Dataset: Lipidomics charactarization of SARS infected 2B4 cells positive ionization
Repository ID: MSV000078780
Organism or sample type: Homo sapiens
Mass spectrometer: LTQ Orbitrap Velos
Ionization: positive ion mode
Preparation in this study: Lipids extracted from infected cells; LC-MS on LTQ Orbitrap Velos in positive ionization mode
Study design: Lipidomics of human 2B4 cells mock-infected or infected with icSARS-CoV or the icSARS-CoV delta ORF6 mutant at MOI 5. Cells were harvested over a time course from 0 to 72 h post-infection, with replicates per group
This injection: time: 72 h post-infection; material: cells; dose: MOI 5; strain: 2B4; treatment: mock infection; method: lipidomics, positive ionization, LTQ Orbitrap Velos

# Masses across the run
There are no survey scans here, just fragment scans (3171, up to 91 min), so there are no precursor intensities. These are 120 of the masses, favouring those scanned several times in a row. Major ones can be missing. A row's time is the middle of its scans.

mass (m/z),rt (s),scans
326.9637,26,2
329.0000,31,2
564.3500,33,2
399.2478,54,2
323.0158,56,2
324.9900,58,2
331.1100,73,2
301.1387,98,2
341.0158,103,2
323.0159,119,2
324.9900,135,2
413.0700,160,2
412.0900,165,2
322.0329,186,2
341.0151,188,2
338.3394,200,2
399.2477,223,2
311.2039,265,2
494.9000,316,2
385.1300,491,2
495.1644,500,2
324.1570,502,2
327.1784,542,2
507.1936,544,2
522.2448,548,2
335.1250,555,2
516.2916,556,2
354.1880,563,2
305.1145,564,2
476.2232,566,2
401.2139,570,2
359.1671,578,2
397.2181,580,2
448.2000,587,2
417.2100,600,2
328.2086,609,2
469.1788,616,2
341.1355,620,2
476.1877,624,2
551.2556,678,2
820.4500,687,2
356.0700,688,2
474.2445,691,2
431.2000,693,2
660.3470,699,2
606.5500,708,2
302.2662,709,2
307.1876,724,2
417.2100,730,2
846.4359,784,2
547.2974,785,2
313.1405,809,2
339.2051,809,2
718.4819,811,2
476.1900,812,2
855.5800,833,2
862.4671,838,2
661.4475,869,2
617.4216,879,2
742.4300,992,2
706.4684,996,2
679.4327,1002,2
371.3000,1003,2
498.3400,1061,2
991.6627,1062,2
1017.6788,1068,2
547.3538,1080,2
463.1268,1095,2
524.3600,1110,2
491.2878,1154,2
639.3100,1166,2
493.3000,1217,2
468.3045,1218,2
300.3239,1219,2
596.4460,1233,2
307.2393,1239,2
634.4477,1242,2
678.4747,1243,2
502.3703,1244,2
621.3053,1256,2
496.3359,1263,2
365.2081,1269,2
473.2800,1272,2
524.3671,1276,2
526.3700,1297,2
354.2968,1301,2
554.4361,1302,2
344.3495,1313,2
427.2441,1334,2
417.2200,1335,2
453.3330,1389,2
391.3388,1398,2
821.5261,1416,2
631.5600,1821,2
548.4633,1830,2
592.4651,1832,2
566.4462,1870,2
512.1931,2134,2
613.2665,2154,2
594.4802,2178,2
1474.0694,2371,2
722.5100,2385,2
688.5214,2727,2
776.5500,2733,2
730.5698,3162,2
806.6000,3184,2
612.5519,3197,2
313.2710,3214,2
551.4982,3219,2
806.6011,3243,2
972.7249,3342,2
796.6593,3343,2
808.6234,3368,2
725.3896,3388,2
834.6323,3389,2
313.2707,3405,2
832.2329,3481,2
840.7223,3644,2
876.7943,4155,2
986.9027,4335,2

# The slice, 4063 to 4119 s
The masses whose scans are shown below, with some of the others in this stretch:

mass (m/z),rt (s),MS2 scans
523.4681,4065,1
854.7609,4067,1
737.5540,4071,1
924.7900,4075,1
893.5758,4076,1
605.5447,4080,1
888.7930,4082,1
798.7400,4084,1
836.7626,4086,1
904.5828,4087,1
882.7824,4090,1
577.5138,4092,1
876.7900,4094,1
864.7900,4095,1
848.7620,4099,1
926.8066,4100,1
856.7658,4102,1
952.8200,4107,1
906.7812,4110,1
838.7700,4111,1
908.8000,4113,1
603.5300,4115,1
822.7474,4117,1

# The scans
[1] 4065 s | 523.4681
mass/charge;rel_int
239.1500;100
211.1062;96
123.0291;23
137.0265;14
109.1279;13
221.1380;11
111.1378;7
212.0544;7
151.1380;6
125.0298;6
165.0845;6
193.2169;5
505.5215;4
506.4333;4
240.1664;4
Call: Ion formula C33H63O4+; adduct and structure open. A better scan would help confirm this.

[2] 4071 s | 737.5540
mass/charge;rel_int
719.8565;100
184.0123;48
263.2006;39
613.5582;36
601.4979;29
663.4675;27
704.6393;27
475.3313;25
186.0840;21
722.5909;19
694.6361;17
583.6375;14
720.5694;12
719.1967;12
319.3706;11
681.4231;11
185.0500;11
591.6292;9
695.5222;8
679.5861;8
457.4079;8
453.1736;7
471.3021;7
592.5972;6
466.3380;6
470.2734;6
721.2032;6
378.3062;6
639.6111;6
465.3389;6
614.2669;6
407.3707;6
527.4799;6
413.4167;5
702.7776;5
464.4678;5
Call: Tentative composition C42H78N2O6P+. A better scan would help confirm this.

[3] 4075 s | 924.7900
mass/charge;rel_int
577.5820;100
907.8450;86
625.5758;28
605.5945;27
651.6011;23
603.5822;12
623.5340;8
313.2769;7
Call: Tentative composition C59H106NO6+.

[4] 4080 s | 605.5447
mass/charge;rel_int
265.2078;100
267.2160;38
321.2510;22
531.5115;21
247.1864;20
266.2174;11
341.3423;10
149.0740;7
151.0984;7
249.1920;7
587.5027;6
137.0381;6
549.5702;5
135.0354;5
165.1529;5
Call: Ion formula C39H73O4+; adduct and structure open. A better scan would help confirm this.

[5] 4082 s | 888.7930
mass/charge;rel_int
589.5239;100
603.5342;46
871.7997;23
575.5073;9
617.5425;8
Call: Tentative composition C56H106NO6+. A better scan would help confirm this. Estimated probability 0.72.

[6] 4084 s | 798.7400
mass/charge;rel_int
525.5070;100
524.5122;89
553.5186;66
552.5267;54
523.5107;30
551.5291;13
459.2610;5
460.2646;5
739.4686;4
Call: Tentative composition C49H98NO6+. What was isolated is the M+2 isotope of that ion. Estimated probability 0.55.

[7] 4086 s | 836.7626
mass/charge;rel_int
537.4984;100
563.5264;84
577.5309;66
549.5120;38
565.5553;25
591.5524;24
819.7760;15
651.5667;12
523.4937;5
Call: Tentative composition C52H102NO6+. A better scan would help confirm this.

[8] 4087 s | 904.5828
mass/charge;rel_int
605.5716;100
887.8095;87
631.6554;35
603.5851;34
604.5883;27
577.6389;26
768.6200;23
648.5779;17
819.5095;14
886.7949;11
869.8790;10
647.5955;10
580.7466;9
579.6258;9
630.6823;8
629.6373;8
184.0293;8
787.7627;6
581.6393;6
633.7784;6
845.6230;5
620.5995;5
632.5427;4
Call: Tentative composition C47H87NO13P+. Estimated probability 0.58.
Assigned peaks: m/z 819.5095 C46H76O10P+; m/z 632.5427 C36H74NO7+

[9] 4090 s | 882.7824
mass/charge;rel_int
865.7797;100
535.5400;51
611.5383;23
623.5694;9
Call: Tentative composition C57H104NO5+. A better scan would help confirm this. Estimated probability 0.76.
Assigned peaks: m/z 865.7797 C57H103NO4+•; m/z 623.5694 C43H75O2+; m/z 535.5400 C36H71O2+

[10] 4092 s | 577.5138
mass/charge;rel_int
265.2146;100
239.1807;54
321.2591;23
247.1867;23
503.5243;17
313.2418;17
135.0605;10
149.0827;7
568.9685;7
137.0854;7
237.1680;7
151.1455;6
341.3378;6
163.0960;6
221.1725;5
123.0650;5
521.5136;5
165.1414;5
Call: Tentative composition C37H69O4+.

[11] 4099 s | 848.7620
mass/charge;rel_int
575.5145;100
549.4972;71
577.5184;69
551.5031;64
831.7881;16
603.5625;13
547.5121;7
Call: Tentative composition C53H102NO6+. A better scan would help confirm this.

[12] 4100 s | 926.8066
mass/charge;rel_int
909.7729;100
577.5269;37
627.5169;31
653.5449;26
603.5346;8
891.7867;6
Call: Tentative composition C59H108NO6+. A better scan would help confirm this.

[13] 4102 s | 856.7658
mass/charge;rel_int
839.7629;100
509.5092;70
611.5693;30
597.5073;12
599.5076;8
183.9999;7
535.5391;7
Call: Tentative composition C55H102NO5+. Estimated probability 0.65.
Assigned peaks: m/z 839.7629 C55H101NO4+•; m/z 611.5693 C42H75O2+; m/z 597.5073 C39H67NO3+•; m/z 535.5391 C36H71O2+

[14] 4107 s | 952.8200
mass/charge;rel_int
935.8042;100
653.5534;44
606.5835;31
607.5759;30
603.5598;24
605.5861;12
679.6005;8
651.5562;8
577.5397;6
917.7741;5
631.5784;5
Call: Tentative composition C61H110NO6+. A better scan would help confirm this.

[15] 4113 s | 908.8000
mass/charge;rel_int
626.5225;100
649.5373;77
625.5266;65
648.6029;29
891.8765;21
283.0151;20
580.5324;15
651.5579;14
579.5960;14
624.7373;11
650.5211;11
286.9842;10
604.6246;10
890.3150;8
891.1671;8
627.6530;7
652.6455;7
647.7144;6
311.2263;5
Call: Tentative composition C59H106NO5+. A better scan would help confirm this. Estimated probability 0.69.
Assigned peaks: m/z 650.5211 C43H70O4+•; m/z 649.5373 C43H71NO3+•; m/z 648.6029 C45H78NO+; m/z 626.5225 C41H70O4+•

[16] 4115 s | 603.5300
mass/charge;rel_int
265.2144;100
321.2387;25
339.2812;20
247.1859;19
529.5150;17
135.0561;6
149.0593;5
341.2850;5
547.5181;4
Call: Tentative composition C39H71O4+. A better scan would help confirm this. Estimated probability 0.79.
Assigned peaks: m/z 321.2387 C20H33O3+; m/z 265.2144 C17H29O2+; m/z 149.0593 C9H9O2+

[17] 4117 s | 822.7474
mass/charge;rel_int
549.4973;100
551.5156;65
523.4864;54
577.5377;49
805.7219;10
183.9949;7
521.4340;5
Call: Ion formula C51H100NO6+; adduct and structure open.

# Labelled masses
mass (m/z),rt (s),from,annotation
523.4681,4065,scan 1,probably C33H63O4+
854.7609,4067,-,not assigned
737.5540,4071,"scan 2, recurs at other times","tentatively C42H78N2O6P+ (perhaps background, or a peak's tail)"
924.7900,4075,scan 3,tentatively C59H106NO6+
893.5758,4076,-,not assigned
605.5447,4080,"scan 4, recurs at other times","probably C39H73O4+ (perhaps background, or a peak's tail)"
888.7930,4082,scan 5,tentatively C56H106NO6+
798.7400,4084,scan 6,perhaps an isotope peak of C49H98NO6+
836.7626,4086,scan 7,tentatively C52H102NO6+
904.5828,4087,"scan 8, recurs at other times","tentatively C47H87NO13P+ (perhaps background, or a peak's tail)"
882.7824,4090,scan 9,tentatively C57H104NO5+
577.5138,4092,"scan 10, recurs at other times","tentatively C37H69O4+ (perhaps background, or a peak's tail)"
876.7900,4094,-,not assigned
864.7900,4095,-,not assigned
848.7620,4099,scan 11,tentatively C53H102NO6+
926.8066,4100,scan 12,tentatively C59H108NO6+
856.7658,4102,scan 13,tentatively C55H102NO5+
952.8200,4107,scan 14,tentatively C61H110NO6+
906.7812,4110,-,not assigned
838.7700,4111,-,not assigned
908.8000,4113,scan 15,tentatively C59H106NO5+
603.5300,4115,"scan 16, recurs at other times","tentatively C39H71O4+ (perhaps background, or a peak's tail)"
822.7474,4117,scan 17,probably C51H100NO6+